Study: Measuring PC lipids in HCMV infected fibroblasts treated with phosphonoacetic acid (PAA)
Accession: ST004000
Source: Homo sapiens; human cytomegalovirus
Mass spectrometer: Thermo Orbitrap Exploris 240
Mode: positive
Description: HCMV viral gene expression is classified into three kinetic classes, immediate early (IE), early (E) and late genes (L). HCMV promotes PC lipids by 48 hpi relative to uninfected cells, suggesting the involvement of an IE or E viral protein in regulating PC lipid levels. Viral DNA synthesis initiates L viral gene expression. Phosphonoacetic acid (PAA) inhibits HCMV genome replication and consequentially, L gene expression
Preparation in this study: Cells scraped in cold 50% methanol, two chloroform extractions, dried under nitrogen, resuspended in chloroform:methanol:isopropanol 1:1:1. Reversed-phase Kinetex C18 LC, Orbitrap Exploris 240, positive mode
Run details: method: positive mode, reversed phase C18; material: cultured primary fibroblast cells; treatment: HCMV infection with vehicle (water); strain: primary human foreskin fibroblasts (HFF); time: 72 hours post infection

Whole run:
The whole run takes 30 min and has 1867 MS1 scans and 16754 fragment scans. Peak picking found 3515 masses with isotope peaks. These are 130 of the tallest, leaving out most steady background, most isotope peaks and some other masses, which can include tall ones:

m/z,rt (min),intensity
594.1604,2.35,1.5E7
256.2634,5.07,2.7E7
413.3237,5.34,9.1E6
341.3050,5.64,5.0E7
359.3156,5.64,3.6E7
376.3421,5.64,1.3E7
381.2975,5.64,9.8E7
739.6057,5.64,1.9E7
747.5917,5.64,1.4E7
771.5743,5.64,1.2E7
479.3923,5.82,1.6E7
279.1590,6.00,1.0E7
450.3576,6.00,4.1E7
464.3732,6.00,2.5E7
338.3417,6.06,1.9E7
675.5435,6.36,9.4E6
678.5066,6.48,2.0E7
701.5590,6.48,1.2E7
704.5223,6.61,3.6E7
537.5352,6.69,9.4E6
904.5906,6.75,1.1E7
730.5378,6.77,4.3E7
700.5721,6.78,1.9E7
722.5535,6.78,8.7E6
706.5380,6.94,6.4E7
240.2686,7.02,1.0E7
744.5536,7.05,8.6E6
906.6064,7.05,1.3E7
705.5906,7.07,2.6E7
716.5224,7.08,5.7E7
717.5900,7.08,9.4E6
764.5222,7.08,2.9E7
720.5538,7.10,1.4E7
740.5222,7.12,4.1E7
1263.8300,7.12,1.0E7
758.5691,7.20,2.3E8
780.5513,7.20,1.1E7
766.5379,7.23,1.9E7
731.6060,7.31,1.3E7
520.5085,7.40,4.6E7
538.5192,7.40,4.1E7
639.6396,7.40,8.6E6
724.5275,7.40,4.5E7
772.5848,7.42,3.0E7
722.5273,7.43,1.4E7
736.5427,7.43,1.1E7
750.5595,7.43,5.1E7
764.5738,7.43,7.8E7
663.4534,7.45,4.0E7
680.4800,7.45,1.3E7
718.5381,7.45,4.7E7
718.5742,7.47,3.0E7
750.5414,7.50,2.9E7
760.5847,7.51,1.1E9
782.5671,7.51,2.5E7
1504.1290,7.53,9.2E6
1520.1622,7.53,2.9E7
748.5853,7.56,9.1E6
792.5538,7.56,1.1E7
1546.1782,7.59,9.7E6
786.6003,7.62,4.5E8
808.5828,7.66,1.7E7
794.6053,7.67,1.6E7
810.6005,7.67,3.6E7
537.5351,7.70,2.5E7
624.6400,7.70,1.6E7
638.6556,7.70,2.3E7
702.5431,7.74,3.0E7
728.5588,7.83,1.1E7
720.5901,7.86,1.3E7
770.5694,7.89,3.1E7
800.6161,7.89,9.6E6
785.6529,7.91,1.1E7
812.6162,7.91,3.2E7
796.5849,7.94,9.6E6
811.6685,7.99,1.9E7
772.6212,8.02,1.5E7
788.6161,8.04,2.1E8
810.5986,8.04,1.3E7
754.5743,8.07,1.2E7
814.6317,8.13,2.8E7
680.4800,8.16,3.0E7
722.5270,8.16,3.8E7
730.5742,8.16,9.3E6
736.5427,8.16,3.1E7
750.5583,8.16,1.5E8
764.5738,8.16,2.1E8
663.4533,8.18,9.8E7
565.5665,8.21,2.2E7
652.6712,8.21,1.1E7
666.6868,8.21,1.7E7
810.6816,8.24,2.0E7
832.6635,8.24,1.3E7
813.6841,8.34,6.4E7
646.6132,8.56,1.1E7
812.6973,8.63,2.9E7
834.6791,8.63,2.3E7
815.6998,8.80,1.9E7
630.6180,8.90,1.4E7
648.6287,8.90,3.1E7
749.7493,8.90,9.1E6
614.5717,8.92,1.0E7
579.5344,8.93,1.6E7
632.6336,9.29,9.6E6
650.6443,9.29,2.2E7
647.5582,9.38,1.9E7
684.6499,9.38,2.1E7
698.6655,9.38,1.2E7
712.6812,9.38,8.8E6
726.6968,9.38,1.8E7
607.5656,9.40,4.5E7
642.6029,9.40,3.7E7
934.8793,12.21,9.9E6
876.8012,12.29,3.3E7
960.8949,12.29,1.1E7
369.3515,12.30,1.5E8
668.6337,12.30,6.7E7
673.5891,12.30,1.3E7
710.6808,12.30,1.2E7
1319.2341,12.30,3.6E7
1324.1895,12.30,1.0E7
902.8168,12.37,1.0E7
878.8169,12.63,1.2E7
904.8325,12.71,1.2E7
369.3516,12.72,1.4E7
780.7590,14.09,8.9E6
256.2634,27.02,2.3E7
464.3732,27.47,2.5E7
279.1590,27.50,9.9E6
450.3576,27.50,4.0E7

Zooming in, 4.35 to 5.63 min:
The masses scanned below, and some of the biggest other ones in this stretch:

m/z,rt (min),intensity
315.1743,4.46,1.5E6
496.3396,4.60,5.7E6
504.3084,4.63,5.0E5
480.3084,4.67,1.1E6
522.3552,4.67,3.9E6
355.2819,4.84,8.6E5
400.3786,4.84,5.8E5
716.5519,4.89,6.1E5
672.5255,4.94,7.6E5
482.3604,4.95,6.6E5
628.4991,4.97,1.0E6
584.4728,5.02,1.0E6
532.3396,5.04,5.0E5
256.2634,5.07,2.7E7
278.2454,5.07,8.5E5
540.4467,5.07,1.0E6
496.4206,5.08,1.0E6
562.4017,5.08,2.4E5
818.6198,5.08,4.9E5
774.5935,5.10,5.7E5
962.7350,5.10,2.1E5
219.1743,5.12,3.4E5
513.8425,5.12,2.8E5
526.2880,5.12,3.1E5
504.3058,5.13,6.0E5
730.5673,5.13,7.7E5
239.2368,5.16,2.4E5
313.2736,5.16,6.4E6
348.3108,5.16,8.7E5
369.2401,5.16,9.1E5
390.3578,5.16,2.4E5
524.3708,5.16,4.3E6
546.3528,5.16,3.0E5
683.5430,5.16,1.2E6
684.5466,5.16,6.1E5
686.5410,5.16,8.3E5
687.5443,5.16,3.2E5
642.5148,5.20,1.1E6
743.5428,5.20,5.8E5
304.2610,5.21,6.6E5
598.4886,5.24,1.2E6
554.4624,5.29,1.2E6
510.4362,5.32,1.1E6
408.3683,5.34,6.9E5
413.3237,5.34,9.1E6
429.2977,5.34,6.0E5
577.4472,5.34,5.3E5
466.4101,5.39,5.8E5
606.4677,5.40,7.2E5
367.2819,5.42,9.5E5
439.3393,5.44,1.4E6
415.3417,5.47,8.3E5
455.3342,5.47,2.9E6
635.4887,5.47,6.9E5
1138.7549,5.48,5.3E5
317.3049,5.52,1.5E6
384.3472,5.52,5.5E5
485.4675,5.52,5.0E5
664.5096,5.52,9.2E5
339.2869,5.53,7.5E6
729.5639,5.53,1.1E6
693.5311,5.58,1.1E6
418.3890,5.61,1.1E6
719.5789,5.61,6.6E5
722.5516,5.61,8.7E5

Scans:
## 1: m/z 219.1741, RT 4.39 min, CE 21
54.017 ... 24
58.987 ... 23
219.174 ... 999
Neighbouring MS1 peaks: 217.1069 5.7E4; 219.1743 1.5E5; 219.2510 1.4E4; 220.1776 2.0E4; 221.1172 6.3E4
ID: Best ion formula, uncertain: C15H23O+. A better scan would help confirm this.

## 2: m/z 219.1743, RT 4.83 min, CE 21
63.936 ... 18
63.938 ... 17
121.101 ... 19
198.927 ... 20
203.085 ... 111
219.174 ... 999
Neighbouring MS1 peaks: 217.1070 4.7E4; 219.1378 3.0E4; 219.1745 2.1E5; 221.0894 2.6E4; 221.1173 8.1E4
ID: Best ion formula, uncertain: C15H23O+.

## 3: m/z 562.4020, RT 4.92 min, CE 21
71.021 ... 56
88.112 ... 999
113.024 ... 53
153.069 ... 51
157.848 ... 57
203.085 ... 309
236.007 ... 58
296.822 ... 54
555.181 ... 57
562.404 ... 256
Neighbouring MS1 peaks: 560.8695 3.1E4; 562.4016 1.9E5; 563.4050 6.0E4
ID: Not annotated.

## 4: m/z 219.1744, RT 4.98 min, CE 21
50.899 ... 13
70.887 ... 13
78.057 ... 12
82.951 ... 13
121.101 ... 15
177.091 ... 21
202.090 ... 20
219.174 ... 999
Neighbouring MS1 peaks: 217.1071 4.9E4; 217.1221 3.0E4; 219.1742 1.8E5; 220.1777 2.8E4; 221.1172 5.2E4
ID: Best ion formula, uncertain: C15H23O+.

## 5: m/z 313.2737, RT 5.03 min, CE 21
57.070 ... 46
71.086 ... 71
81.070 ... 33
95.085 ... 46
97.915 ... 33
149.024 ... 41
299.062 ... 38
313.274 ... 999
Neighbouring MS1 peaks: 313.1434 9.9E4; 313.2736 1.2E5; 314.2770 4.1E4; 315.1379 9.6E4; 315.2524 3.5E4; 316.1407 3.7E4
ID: The ion is C19H37O3+. (p = 1.00).
Peaks:
313.274 = precursor
95.085 = C7H11+
81.070 = C6H9+
71.086 = C5H11+
57.070 = C4H9+

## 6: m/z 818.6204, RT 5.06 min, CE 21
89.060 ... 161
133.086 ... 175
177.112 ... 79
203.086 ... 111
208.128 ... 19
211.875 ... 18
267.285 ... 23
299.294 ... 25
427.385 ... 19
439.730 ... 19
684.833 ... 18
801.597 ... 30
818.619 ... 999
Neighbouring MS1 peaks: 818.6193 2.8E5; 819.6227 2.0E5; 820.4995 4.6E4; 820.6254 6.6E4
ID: Best ion formula, uncertain: C41H88NO14+. (p = 0.51).
Chance of each structure for C41H84O14 [M+NH4]+:
16% CCCCCCCCCCCCCCCOCCOCCOCCOCCOCCOCCOCCOCCOCCOCCOCCOCCOCCO
84% not listed
Peaks:
818.619 = precursor
299.294 = C19H39O2+
203.086 = C16H11+
177.112 = C8H17O4+
133.086 = C6H13O3+
89.060 = C4H9O2+

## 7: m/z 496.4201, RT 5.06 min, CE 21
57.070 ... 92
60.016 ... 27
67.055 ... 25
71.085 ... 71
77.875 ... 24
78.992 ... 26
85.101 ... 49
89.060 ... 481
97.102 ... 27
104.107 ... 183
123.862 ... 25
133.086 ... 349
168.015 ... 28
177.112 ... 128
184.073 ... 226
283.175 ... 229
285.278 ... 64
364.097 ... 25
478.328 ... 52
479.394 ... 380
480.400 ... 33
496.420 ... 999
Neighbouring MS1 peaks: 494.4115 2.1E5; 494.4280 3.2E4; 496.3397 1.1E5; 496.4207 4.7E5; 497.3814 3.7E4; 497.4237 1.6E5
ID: Precursor loses NH3 to 479.394.

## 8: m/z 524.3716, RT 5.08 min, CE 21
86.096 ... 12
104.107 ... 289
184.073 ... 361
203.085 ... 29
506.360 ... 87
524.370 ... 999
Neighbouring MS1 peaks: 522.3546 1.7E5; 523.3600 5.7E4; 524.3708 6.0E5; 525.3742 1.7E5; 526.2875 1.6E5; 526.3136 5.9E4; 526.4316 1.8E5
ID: Lipid: LPC 18:0 (C26H54NO7P, [M+H]+). The spectrum gives chain length, not branching or attachment site.
Peaks:
524.370 = precursor
506.360 = C26H53NO6P+ (loss of H2O)
184.073 = C5H15NO4P+
104.107 = C5H14NO+

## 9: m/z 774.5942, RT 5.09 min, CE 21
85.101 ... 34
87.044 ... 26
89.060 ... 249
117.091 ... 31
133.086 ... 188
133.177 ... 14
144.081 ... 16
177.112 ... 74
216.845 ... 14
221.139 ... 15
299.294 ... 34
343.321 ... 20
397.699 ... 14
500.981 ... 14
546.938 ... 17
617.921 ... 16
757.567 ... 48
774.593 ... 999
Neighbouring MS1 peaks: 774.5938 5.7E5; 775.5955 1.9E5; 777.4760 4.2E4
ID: Ion C39H84NO13+, likely [M+NH4]+ of C39H80O13; structure open. (p = 0.96). Likely class: Organooxygen compounds.
Chance of each structure for C39H80O13 [M+NH4]+:
49% CCCCCCCCCCCCCCCOCCOCCOCCOCCOCCOCCOCCOCCOCCOCCOCCOCCO
51% not listed
Peaks:
774.593 = precursor
757.567 = C39H81O13+ (loss of NH3)
343.321 = C21H43O3+
299.294 = C19H39O2+
221.139 = C10H21O5+
177.112 = C8H17O4+
133.086 = C6H13O3+
117.091 = C6H13O2+
89.060 = C4H9O2+
87.044 = C4H7O2+
85.101 = C6H13+

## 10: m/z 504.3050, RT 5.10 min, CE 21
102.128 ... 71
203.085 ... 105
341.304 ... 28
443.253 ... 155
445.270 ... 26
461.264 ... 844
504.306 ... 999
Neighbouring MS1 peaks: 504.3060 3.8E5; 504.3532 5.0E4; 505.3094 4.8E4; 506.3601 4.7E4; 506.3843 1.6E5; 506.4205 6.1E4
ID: Tentatively the lipid LPE 18:0 (C23H48NO7P, [M+Na]+). A better scan would help confirm this. (p = 0.67).
Peaks:
504.306 = precursor
461.264 = C21H43NaO7P+ (loss of C2H5N)
443.253 = C21H41NaO6P+ (loss of C2H7NO)
102.128 = C6H16N+

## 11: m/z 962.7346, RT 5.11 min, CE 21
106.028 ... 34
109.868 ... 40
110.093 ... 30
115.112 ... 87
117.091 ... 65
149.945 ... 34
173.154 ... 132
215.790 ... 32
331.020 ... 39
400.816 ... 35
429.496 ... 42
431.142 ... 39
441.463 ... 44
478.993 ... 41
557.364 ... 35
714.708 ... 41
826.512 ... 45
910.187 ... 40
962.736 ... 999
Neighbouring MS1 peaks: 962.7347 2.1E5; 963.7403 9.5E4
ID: Not annotated.

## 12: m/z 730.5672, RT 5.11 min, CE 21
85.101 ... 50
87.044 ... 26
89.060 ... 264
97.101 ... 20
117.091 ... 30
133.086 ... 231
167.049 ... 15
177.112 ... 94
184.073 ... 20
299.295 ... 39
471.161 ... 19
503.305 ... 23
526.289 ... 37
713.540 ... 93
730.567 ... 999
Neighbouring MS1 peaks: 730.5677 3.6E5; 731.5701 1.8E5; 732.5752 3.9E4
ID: [M+NH4]+ of C37H76O12; a weak lead is CCCCCCCCCCCCCCCOCCOCCOCCOCCOCCOCCOCCOCCOCCOCCOCCO or something close to it. (p = 0.52).
Chance of each structure for C37H76O12 [M+NH4]+:
41% CCCCCCCCCCCCCCCOCCOCCOCCOCCOCCOCCOCCOCCOCCOCCOCCO
59% not listed
Peaks:
730.567 = precursor
713.540 = C37H77O12+ (loss of NH3)
503.305 = C22H47O12+
299.295 = C19H39O2+
177.112 = C8H17O4+
167.049 = C12H7O+
133.086 = C6H13O3+
117.091 = C6H13O2+
97.101 = C7H13+
89.060 = C4H9O2+
87.044 = C4H7O2+
85.101 = C6H13+

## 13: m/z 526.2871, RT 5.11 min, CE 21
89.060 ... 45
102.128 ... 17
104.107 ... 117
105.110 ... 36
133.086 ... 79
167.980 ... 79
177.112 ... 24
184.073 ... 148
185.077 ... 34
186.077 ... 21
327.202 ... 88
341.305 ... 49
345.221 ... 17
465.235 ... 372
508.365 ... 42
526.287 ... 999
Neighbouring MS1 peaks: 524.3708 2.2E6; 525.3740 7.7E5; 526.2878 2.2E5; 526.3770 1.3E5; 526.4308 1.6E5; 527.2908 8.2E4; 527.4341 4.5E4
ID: Comes out with scan 10, and together they fit one molecule, C23H48NO7P, as [M+Na]+ there and [M+2Na-H]+ here. Without that clue: Unassigned. The spectrum may be mixed.

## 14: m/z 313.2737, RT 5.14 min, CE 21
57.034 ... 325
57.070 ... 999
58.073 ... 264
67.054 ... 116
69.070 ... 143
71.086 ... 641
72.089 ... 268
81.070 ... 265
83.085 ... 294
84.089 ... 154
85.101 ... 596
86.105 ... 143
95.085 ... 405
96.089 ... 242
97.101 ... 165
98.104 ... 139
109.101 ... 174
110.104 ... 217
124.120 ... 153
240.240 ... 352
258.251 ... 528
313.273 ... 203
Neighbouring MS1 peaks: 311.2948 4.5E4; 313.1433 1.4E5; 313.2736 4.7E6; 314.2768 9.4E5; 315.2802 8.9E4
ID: Tentatively the lipid MG 16:0 (C19H38O4, [M+H-H2O]+). (p = 0.67).
Peaks:
313.273 = precursor
109.101 = C8H13+
97.101 = C7H13+
95.085 = C7H11+
85.101 = C6H13+
83.085 = C6H11+
81.070 = C6H9+
71.086 = C5H11+
69.070 = C5H9+
67.054 = C5H7+
57.070 = C4H9+
57.034 = C3H5O+

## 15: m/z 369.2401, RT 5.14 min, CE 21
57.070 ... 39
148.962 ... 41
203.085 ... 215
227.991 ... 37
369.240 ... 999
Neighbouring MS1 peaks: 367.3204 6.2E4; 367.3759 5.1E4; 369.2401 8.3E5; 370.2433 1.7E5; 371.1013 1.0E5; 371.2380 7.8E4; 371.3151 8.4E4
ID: The ion is C19H38KO4+. Another ion of the same compound would help confirm this.

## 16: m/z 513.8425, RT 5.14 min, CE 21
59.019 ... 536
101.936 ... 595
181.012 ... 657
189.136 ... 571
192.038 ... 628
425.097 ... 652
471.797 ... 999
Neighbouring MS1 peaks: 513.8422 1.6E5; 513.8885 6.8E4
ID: Reads as inorganic or metal-containing ion. A better scan would help confirm this. (p = 0.78)

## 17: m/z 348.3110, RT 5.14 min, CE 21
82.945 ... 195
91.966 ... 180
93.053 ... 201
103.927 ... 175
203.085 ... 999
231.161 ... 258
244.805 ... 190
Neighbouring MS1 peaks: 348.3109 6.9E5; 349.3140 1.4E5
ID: Comes out with scan 15, and the two masses fit one molecule, C19H38O4, as [M+K]+ there and [M+NH4]+ here. The ion is then C19H42NO4+.

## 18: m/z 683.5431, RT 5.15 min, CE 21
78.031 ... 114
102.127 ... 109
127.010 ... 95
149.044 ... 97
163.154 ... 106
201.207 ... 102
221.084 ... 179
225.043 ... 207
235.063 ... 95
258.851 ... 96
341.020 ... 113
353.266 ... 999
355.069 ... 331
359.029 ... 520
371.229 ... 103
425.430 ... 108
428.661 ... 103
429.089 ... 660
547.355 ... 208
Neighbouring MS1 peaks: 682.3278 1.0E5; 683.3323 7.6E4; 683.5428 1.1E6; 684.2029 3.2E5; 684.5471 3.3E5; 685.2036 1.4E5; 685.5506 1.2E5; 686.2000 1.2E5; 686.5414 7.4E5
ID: Elutes with scan 14, and the two masses fit one molecule, C19H38O4, as [M+H-H2O]+ there and [2M+Na]+ here. Going by this scan only: Reads as siloxane background ion. (p = 0.95)

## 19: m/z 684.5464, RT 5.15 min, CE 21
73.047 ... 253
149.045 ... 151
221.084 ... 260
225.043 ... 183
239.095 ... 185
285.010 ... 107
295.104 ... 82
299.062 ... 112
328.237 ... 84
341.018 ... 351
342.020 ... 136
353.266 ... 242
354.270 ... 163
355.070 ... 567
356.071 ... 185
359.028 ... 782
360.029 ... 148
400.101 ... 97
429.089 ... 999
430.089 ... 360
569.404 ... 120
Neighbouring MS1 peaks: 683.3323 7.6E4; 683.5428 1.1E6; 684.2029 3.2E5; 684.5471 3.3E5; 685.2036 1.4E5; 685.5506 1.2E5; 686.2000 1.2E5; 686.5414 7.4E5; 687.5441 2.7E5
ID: Reads as siloxane background ion. (p = 0.95) The spectrum may be mixed.

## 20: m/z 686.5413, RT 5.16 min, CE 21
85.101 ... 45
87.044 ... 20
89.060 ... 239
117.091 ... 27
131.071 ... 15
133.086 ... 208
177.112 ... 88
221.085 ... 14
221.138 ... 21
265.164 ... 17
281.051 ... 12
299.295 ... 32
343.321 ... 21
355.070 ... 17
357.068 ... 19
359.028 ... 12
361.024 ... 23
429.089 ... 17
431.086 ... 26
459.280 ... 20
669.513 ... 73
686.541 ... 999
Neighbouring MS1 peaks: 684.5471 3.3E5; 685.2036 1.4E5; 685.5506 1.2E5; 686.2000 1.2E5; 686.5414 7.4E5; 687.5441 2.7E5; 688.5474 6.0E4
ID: [M+NH4]+ of C35H72O11; a weak lead is CCCCCCCCCCCCCCCOCCOCCOCCOCCOCCOCCOCCOCCOCCOCCO or something close to it. (p = 0.60).
Peaks:
686.541 = precursor
669.513 = C35H73O11+ (loss of NH3)
459.280 = C20H43O11+
343.321 = C21H43O3+
299.295 = C19H39O2+
265.164 = C12H25O6+
221.138 = C10H21O5+
177.112 = C8H17O4+
133.086 = C6H13O3+
131.071 = C6H11O3+
117.091 = C6H13O2+
89.060 = C4H9O2+
87.044 = C4H7O2+
85.101 = C6H13+

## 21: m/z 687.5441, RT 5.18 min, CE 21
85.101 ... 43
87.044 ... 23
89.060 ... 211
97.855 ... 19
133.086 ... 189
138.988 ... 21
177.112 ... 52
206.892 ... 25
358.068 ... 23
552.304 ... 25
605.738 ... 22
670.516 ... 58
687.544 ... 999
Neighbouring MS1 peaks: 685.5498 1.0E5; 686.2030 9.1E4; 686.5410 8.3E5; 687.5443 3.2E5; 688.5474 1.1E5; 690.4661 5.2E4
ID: [M+NH4]+ of C35H72O11; a weak lead is CCCCCCCCCCCCCCCOCCOCCOCCOCCOCCOCCOCCOCCOCCOCCO or something close to it. What was isolated is the M+1 isotope of that ion. (p = 0.57)

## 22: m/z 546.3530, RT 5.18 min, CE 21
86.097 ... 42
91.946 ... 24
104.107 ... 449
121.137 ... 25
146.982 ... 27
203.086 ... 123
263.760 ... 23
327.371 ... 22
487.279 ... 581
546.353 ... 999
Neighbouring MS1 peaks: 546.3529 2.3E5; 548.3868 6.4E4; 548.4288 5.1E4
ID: Appears at about the same time as scan 8, and the two masses fit one molecule, C26H54NO7P, as [M+H]+ there and [M+Na]+ here. Tentatively the lipid LPC 18:0 (C26H54NO7P, [M+Na]+). (p = 0.69).
Peaks:
546.353 = precursor
487.279 = C23H45NaO7P+ (loss of C3H9N)
146.982 = C2H5NaO4P+
104.107 = C5H14NO+
86.097 = C5H12N+

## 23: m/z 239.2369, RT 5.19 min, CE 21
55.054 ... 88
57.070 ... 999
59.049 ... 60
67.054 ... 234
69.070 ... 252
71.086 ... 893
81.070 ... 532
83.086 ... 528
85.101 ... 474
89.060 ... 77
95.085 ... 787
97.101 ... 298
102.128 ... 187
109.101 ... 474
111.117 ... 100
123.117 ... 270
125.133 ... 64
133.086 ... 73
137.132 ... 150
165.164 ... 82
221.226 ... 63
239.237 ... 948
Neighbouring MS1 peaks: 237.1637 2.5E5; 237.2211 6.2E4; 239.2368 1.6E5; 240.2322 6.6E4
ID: The ion is C16H31O+. (p = 1.00).
Peaks:
239.237 = precursor
221.226 = C16H29+ (loss of H2O)
165.164 = C12H21+ (loss of C4H10O)
137.132 = C10H17+
125.133 = C9H17+
123.117 = C9H15+
111.117 = C8H15+
109.101 = C8H13+
97.101 = C7H13+
95.085 = C7H11+
85.101 = C6H13+
83.086 = C6H11+
81.070 = C6H9+
71.086 = C5H11+
69.070 = C5H9+
67.054 = C5H7+
59.049 = C3H7O+
57.070 = C4H9+
55.054 = C4H7+

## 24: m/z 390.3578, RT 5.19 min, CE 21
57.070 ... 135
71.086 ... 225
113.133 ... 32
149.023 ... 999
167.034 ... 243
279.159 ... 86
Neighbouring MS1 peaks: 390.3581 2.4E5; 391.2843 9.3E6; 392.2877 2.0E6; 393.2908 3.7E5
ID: The ion is C22H48NO4+.

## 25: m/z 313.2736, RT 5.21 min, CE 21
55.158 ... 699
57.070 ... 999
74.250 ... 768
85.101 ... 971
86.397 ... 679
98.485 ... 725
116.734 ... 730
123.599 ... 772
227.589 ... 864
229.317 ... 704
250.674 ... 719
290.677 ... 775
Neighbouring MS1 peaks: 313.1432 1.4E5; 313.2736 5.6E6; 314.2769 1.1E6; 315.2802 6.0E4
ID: The ion is C19H37O3+. A better scan would help confirm this. Some main peaks are unassigned, so the spectrum may be mixed.

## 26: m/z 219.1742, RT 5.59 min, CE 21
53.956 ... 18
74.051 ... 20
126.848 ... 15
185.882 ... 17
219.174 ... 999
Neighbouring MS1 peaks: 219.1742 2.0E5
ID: The ion is C15H23O+. A better scan would help confirm this.

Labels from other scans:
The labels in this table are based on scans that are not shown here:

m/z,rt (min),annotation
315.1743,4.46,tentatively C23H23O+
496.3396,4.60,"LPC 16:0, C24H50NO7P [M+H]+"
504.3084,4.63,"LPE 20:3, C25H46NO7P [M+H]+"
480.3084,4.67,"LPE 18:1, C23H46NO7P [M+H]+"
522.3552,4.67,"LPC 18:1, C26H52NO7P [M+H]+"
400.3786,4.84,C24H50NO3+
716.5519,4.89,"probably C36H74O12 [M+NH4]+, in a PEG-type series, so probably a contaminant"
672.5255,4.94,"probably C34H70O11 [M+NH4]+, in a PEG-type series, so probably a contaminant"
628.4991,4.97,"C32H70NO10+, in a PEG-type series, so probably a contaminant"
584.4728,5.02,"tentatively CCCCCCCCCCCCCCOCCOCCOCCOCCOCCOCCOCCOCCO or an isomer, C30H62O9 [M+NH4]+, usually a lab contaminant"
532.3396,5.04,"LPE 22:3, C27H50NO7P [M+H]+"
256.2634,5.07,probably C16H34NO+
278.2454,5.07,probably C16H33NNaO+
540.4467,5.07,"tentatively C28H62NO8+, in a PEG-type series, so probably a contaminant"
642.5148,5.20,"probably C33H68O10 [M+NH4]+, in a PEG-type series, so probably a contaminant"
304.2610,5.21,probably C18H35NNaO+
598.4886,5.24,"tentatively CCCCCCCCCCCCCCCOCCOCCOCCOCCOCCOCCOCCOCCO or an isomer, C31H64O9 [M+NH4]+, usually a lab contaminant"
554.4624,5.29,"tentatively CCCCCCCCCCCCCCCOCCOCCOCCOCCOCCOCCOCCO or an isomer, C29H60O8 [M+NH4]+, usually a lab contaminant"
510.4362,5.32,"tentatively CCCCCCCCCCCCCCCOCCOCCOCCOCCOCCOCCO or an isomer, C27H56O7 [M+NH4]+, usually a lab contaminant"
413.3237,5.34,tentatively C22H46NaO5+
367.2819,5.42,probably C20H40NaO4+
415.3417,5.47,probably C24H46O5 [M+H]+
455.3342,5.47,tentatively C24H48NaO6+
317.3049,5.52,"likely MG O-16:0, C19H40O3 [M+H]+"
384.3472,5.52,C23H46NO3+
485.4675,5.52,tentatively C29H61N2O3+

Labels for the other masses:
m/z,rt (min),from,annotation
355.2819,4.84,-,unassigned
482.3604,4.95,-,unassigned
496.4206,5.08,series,"likely an ethoxylated polymer, one of a series with steps of C2H4O"
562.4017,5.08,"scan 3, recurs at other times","unassigned (perhaps background, or a peak's tail)"
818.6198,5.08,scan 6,tentatively C41H88NO14+
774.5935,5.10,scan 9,probably C39H80O13 [M+NH4]+
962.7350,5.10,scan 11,unassigned
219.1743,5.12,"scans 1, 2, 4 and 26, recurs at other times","tentatively C15H23O+ (perhaps background, or a peak's tail)"
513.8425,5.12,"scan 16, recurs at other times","probably an inorganic or metal-containing ion (perhaps background, or a peak's tail)"
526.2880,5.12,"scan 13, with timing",probably [M+2Na-H]+ of the molecule that gives 504.3058 (tentatively LPE 18:0)
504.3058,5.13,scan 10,"tentatively LPE 18:0, C23H48NO7P [M+Na]+"
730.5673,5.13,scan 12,"tentatively CCCCCCCCCCCCCCCOCCOCCOCCOCCOCCOCCOCCOCCOCCOCCOCCO or an isomer, C37H76O12 [M+NH4]+, usually a lab contaminant"
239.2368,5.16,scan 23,C16H31O+
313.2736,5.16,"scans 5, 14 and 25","tentatively MG 16:0, C19H38O4 [M+H-H2O]+"
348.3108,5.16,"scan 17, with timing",probably [M+NH4]+ of the molecule that gives 369.2401 (C19H38O4)
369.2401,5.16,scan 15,"probably C19H38KO4+, which with 348.3108 fits [M+K]+ of C19H38O4"
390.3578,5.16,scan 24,probably C22H48NO4+
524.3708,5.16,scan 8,"LPC 18:0, C26H54NO7P [M+H]+"
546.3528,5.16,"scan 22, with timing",probably [M+Na]+ of the molecule that gives 524.3708 (LPC 18:0)
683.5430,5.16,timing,probably [2M+Na]+ of the molecule that gives 313.2736 (tentatively MG 16:0)
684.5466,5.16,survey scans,probably an isotope peak of 683.5430
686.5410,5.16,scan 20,"tentatively CCCCCCCCCCCCCCCOCCOCCOCCOCCOCCOCCOCCOCCOCCOCCO or an isomer, C35H72O11 [M+NH4]+, usually a lab contaminant"
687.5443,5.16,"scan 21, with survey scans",probably an isotope peak of 686.5410
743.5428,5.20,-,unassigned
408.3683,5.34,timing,probably [M+NH4]+ of the molecule that gives 413.3237 (tentatively C22H46O5)
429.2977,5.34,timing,probably [M+K]+ of the molecule that gives 413.3237 (tentatively C22H46O5)
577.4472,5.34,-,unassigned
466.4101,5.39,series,"likely an ethoxylated polymer, one of a series with steps of C2H4O"
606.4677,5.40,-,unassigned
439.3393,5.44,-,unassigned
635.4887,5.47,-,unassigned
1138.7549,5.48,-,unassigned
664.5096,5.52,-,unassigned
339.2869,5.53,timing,probably [M+Na]+ of the molecule that gives 317.3049 (likely MG O-16:0)
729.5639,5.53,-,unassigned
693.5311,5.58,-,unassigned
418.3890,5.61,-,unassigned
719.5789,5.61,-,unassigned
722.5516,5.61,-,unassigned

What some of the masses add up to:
- At 5.13 min, 2 masses probably come from one molecule, tentatively LPE 18:0 (C23H48NO7P): 504.3058 [M+Na]+ and 526.2880 [M+2Na-H]+.
- At 5.16 min, 2 masses probably come from one molecule, LPC 18:0 (C26H54NO7P): 524.3708 [M+H]+ and 546.3528 [M+Na]+.
- At 5.16 min, 2 masses probably come from one molecule, tentatively MG 16:0 (C19H38O4): 313.2736 [M+H-H2O]+ and 683.5430 [2M+Na]+.
- At 5.16 min, 2 masses probably come from one molecule, C19H38O4: 369.2401 [M+K]+ and 348.3108 [M+NH4]+.
- At 5.34 min, 3 masses probably come from one molecule, C22H46O5: 413.3237 [M+Na]+, 408.3683 [M+NH4]+ and 429.2977 [M+K]+.
- At 5.52 min, 2 masses probably come from one molecule, likely MG O-16:0 (C19H40O3): 317.3049 [M+H]+ and 339.2869 [M+Na]+.